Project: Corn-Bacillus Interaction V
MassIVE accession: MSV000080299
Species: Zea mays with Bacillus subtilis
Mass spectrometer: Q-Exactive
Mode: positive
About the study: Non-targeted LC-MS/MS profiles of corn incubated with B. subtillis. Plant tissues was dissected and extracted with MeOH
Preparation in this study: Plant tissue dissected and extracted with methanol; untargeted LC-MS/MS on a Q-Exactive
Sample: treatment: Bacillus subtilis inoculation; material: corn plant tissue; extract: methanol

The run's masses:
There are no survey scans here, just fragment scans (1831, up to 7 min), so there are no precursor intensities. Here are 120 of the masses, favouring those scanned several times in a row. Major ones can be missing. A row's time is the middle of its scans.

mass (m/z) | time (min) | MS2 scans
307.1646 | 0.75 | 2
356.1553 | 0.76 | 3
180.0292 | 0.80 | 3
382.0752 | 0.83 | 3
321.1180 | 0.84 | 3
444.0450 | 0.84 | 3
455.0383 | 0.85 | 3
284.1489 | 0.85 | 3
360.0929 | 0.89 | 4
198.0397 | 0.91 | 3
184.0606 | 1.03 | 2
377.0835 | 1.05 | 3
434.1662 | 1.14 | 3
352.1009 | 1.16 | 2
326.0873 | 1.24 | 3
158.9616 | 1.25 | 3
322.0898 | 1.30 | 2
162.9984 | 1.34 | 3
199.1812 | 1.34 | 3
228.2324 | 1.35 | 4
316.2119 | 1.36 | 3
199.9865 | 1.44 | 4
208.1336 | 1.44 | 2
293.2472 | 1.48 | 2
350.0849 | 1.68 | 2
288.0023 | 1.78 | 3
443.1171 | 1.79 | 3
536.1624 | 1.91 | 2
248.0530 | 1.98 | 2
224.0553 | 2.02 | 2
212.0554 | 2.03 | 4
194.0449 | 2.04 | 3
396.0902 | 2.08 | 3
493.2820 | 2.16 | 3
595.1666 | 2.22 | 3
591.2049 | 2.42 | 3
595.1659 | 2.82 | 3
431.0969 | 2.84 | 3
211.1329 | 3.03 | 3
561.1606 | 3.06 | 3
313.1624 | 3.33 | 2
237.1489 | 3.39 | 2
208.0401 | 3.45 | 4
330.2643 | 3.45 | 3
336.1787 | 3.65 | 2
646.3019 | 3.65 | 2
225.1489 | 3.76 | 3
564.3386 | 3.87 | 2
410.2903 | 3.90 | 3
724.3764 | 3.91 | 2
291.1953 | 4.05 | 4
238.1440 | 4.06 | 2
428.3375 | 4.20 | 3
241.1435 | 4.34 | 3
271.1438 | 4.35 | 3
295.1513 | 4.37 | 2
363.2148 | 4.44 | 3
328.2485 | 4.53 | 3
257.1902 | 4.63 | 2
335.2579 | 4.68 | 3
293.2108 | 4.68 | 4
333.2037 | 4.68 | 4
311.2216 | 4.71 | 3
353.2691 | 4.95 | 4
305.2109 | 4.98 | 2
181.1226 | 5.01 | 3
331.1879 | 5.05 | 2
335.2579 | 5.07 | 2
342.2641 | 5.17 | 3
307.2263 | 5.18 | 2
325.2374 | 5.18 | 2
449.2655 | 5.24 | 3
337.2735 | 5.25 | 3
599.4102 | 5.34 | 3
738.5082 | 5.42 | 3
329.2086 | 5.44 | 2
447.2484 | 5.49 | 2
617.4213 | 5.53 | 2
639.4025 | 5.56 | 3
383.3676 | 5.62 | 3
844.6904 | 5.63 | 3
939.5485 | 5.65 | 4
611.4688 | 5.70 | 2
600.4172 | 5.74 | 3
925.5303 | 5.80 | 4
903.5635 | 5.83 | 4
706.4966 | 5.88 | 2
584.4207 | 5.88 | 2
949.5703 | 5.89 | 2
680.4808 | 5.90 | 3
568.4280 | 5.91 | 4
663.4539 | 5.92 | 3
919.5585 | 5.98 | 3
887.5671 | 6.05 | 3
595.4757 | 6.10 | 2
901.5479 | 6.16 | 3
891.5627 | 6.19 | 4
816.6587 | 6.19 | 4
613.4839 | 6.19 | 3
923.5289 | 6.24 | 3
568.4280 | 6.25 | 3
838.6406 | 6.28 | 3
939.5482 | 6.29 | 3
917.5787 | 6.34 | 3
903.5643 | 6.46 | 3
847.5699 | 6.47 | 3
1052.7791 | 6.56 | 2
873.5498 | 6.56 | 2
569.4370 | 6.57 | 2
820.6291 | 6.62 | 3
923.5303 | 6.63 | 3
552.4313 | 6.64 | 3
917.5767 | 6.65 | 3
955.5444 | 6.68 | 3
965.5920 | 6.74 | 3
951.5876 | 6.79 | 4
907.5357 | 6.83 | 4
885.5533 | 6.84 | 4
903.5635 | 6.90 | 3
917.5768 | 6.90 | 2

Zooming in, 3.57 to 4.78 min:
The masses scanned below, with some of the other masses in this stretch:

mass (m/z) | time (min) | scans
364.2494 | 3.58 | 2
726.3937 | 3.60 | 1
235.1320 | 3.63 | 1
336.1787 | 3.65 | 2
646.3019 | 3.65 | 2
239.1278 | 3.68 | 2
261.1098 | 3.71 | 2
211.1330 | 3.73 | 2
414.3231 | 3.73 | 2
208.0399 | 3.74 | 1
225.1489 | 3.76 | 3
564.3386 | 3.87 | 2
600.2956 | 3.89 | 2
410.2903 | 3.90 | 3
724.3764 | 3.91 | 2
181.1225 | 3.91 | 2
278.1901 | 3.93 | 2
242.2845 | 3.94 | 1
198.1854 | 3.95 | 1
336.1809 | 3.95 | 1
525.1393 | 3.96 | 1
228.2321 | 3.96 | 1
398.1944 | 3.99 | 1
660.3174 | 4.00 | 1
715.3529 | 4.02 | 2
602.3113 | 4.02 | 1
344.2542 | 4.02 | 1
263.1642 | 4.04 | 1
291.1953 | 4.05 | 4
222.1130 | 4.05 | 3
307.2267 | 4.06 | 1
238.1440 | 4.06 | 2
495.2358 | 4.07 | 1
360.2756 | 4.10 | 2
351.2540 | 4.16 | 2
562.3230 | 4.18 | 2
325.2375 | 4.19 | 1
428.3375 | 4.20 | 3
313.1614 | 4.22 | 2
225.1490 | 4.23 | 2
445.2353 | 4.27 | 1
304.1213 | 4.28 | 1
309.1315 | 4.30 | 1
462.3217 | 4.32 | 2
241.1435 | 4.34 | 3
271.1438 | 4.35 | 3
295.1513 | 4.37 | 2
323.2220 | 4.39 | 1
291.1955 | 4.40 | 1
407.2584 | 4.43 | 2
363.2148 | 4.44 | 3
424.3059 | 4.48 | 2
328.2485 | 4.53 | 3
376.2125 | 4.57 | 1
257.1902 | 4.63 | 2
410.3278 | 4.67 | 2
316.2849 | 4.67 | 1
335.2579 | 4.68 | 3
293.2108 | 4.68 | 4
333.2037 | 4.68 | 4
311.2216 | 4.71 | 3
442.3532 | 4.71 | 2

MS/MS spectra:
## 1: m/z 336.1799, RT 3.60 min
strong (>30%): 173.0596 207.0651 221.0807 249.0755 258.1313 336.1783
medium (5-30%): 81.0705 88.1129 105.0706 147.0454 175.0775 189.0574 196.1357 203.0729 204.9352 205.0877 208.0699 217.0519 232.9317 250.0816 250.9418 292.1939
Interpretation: Fragments with one fitting formula: 105.0706 C8H9+, 81.0705 C6H9+.

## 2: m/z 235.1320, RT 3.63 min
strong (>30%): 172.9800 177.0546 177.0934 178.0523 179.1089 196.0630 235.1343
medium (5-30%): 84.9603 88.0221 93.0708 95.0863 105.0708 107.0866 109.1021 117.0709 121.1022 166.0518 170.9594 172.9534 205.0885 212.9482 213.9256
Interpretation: Tentative composition C14H19O3+. May be an in-source fragment.

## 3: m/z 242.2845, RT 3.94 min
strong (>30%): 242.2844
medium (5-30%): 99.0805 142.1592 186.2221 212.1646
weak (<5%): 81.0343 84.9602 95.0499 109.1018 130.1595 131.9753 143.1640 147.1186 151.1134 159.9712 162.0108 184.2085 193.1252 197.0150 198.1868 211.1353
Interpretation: Ion formula C16H36N+; adduct and structure open.

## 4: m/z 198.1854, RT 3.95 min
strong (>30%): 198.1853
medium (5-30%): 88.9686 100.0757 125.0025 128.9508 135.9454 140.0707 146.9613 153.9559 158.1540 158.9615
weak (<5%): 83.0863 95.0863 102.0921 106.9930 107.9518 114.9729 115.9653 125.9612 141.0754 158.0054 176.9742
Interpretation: Fragments with one fitting formula: 158.1540 C9H20NO+, 102.0921 C5H12NO+, 100.0757 C5H10NO+, 95.0863 C7H11+.

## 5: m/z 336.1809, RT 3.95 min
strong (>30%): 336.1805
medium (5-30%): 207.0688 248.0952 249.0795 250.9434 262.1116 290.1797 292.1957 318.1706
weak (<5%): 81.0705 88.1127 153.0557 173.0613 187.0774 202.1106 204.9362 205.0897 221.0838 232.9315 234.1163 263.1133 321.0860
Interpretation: Mass differences fit H2O to 318.1706. Fragments with one fitting formula: 88.1127 C5H14N+, 81.0705 C6H9+.

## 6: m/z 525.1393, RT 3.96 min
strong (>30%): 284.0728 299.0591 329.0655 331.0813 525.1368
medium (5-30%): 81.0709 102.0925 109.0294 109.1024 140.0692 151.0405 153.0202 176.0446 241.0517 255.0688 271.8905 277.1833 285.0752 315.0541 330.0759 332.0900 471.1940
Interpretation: Ion C27H25O11+, likely [M+H]+ of C27H24O11; structure open. This ion alone may not settle the call. Confidence 0.89.
Peaks: 525.1368 = C27H25O11+ (precursor); 331.0813 = C17H15O7+; 329.0655 = C17H13O7+; 109.0294 = C6H5O2+

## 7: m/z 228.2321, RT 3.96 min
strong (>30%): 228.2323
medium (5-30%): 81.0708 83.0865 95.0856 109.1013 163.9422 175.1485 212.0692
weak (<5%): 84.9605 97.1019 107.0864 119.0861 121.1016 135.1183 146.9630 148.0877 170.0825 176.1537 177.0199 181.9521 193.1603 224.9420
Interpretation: Tentative composition C14H30NO+. Confidence 0.66.
Peaks: 228.2323 = C14H30NO+ (precursor); 121.1016 = C9H13+; 109.1013 = C8H13+; 107.0864 = C8H11+; 97.1019 = C7H13+; 95.0856 = C7H11+; 83.0865 = C6H11+; 81.0708 = C6H9+

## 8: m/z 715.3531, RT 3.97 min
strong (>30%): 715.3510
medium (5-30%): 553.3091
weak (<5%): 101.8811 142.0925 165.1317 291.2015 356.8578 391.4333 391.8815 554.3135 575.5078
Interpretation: Ion formula C33H56NaO15+; adduct and structure open. A better scan would help confirm this.

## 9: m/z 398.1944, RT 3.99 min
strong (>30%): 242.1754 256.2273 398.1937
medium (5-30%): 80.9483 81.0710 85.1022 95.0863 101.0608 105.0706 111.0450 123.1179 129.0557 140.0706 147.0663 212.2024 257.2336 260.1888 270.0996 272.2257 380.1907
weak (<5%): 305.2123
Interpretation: Fragments with one fitting formula: 140.0706 C7H10NO2+, 105.0706 C8H9+.

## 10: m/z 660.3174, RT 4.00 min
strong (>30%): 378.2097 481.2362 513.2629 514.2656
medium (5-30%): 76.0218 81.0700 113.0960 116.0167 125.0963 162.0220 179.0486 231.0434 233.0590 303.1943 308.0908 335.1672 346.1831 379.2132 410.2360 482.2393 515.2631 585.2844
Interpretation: Mass differences fit C2H5NO2 to 585.2844. Fragments with one fitting formula: 125.0963 C8H13O+, 113.0960 C7H13O+, 81.0700 C6H9+.

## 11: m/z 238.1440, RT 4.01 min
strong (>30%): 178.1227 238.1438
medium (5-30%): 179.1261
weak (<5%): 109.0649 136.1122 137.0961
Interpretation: Ion C13H20NO3+, likely [M+H]+ of C13H19NO3; structure open. Confidence 0.77.
Peaks: 238.1438 = C13H20NO3+ (precursor); 178.1227 = C11H16NO+ (loss of C2H4O2); 136.1122 = C9H14N+

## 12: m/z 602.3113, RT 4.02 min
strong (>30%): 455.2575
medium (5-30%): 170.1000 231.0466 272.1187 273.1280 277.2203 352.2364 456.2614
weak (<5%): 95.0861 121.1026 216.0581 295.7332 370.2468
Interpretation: Tentative composition C28H48N3O9S+. Confidence 0.76. Class: Carboxylic acids and derivatives. This ion alone may not settle the call.
Peaks: 455.2575 = C23H39N2O5S+; 352.2364 = C19H32N2O4+•; 277.2203 = C15H33O2S+; 272.1187 = C18H14N3+; 170.1000 = C9H16NS+; 95.0861 = C7H11+

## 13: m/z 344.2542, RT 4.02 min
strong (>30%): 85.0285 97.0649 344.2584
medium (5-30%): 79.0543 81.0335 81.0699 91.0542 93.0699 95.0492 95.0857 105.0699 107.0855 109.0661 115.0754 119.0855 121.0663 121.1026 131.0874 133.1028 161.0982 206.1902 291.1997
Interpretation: Fragments with one fitting formula: 119.0855 C9H11+, 115.0754 C6H11O2+, 107.0855 C8H11+, 105.0699 C8H9+, 97.0649 C6H9O+, 95.0857 C7H11+, 95.0492 C6H7O+, 93.0699 C7H9+, 91.0542 C7H7+, 85.0285 C4H5O2+, 81.0699 C6H9+, 81.0335 C5H5O+, 79.0543 C6H7+. Formula candidates: C17H34N3O4+, score 0.17.

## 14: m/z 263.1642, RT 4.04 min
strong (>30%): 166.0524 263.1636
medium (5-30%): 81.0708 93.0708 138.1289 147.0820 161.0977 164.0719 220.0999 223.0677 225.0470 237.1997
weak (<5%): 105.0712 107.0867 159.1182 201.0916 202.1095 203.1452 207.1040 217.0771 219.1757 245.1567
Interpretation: Tentative composition C16H23O3+.

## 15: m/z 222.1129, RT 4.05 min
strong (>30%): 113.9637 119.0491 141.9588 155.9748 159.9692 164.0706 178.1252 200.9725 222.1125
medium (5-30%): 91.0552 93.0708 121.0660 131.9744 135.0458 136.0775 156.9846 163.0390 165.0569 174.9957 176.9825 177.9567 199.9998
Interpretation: Tentative composition C12H16NO3+. A better scan would help confirm this. Much of the strong signal is not assigned to this ion.

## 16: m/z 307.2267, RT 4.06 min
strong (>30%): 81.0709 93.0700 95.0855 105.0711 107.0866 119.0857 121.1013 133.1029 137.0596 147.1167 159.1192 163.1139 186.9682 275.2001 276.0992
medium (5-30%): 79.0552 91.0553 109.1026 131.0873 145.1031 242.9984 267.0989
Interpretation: Mass differences fit CH4O to 275.2001. Fragments with one fitting formula: 147.1167 C11H15+, 121.1013 C9H13+, 119.0857 C9H11+, 95.0855 C7H11+, 93.0700 C7H9+.

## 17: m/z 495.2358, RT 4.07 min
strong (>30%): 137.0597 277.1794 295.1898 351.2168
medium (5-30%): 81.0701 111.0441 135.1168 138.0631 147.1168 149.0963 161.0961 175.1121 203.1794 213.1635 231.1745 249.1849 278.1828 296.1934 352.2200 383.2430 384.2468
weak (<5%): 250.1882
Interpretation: Fragments with one fitting formula: 149.0963 C10H13O+, 147.1168 C11H15+, 135.1168 C10H15+, 111.0441 C6H7O2+, 81.0701 C6H9+.

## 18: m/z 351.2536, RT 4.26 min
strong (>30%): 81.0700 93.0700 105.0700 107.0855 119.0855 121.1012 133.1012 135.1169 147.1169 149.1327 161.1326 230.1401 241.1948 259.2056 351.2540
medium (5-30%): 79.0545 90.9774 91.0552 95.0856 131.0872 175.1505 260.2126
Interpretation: Likely the lipid MG 18:4 (C21H34O4, [M+H]+). Confidence 0.77.
Peaks: 351.2540 = C21H35O4+ (precursor); 260.2126 = C18H28O+•; 259.2056 = C18H27O+ (loss of C3H8O3); 241.1948 = C18H25+; 161.1326 = C12H17+; 149.1327 = C11H17+; 147.1169 = C11H15+; 135.1169 = C10H15+; 133.1012 = C10H13+; 121.1012 = C9H13+; 119.0855 = C9H11+; 107.0855 = C8H11+; 105.0700 = C8H9+; 95.0856 = C7H11+; 93.0700 = C7H9+; 91.0552 = C7H7+; 81.0700 = C6H9+; 79.0545 = C6H7+

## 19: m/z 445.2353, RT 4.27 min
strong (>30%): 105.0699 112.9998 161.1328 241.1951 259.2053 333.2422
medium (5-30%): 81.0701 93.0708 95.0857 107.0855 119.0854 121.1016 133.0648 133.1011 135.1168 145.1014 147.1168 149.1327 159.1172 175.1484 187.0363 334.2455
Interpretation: Ion C22H38O7P+, likely [M+H]+ of C22H37O7P; structure open. Confidence 0.85.
Candidates for C22H37O7P [M+H]+, with the chance of each: CCC=CCC=CCC=CCC=CCCCCC(=O)OCC(O)COP(=O)(O)OC (in silico) 0.08; CCC=CCC=CCC=CCC=CCCCCC(=O)OC(CO)COP(=O)(O)OC (in silico) 0.03; none of these 0.89
Peaks: 333.2422 = C21H33O3+; 259.2053 = C18H27O+; 241.1951 = C18H25+; 187.0363 = C4H12O6P+; 175.1484 = C13H19+; 161.1328 = C12H17+; 159.1172 = C12H15+; 149.1327 = C11H17+; 147.1168 = C11H15+; 145.1014 = C11H13+; 135.1168 = C10H15+; 133.1011 = C10H13+; 133.0648 = C9H9O+; 121.1016 = C9H13+; 119.0854 = C9H11+; 112.9998 = CH6O4P+; 107.0855 = C8H11+; 105.0699 = C8H9+; 95.0857 = C7H11+; 93.0708 = C7H9+; 81.0701 = C6H9+

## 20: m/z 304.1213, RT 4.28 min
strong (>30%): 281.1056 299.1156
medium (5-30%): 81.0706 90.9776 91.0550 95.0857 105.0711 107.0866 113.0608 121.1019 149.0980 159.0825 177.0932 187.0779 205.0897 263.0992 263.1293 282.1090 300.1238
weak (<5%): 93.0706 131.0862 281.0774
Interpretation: Fragments with one fitting formula: 121.1019 C9H13+, 95.0857 C7H11+, 81.0706 C6H9+.

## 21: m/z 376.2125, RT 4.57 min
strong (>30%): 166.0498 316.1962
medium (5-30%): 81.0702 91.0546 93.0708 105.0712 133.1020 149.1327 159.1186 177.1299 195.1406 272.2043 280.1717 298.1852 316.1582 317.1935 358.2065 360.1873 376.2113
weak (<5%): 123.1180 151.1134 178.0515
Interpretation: Tentative composition C21H30NO5+. Much of the strong signal is not assigned to this ion.

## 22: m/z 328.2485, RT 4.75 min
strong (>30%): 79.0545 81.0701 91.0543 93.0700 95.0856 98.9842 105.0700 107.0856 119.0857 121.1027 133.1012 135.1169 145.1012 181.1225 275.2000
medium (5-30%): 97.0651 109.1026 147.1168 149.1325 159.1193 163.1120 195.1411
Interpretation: Ion C18H34NO4+, likely [M+NH4]+ of C18H30O4; structure open. Confidence 0.97.
Peaks: 275.2000 = C18H27O2+ (loss of 2 H2O + NH3); 181.1225 = C11H17O2+; 163.1120 = C11H15O+; 149.1325 = C11H17+; 147.1168 = C11H15+; 145.1012 = C11H13+; 135.1169 = C10H15+; 133.1012 = C10H13+; 119.0857 = C9H11+; 107.0856 = C8H11+; 105.0700 = C8H9+; 97.0651 = C6H9O+; 95.0856 = C7H11+; 93.0700 = C7H9+; 91.0543 = C7H7+; 81.0701 = C6H9+; 79.0545 = C6H7+

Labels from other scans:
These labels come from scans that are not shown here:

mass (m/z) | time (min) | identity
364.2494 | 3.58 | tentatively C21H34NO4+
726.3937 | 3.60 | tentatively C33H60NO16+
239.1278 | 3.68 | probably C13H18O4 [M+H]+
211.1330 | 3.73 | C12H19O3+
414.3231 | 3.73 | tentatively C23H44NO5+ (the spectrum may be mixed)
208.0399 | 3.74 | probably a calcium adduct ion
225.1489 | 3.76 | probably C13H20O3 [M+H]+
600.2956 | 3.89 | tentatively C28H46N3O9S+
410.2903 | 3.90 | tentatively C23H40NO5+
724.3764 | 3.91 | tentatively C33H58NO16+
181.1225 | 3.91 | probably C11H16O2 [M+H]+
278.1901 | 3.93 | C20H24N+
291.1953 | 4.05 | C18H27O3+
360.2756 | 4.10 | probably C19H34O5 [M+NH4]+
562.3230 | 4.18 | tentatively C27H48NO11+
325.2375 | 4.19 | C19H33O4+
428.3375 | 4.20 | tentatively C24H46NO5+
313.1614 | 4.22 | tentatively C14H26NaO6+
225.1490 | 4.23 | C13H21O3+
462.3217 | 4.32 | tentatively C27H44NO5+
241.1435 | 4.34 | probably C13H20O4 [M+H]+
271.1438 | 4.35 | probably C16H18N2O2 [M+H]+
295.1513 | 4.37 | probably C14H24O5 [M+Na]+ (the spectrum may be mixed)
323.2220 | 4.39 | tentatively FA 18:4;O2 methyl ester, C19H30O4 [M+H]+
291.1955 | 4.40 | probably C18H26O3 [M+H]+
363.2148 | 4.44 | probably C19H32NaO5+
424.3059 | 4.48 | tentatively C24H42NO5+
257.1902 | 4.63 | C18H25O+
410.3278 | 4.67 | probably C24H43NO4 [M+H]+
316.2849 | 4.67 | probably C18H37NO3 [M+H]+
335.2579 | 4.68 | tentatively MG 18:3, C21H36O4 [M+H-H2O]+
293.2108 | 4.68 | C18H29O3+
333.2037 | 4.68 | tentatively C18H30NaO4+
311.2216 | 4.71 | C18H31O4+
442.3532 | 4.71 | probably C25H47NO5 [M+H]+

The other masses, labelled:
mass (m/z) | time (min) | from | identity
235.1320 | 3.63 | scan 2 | tentatively C14H19O3+
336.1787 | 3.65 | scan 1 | unknown
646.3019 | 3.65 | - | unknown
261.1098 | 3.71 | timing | probably [M+Na]+ of the molecule that gives 239.1278 (C13H18O4)
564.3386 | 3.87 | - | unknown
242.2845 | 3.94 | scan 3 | probably C16H36N+
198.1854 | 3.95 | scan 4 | unknown
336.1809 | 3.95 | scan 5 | unknown
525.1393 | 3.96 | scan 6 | probably C27H24O11 [M+H]+
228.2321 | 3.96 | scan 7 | tentatively C14H30NO+
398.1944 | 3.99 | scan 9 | unknown
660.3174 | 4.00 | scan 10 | unknown
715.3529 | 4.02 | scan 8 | probably C33H56NaO15+
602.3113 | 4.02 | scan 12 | tentatively C28H48N3O9S+
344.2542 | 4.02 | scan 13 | unknown
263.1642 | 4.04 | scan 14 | tentatively C16H23O3+
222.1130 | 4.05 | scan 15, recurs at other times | tentatively C12H16NO3+ (the spectrum may be mixed) (perhaps background, or a peak's tail)
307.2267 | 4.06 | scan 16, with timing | probably [M+H-2H2O]+ of the molecule that gives 360.2756 (C19H34O5)
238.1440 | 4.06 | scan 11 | probably C13H19NO3 [M+H]+
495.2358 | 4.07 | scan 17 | unknown
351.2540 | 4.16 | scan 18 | likely MG 18:4, C21H34O4 [M+H]+
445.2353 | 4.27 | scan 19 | probably C22H37O7P [M+H]+
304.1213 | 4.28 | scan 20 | unknown
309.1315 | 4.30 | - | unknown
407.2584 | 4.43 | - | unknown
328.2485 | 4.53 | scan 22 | probably C18H30O4 [M+NH4]+
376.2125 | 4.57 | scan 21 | tentatively C21H30NO5+ (the spectrum may be mixed)

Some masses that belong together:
- At 3.68 min, 2 masses probably come from one molecule, C13H18O4: 239.1278 [M+H]+ and 261.1098 [M+Na]+.
- At 4.10 min, 2 masses probably come from one molecule, C19H34O5: 360.2756 [M+NH4]+ and 307.2267 [M+H-2H2O]+.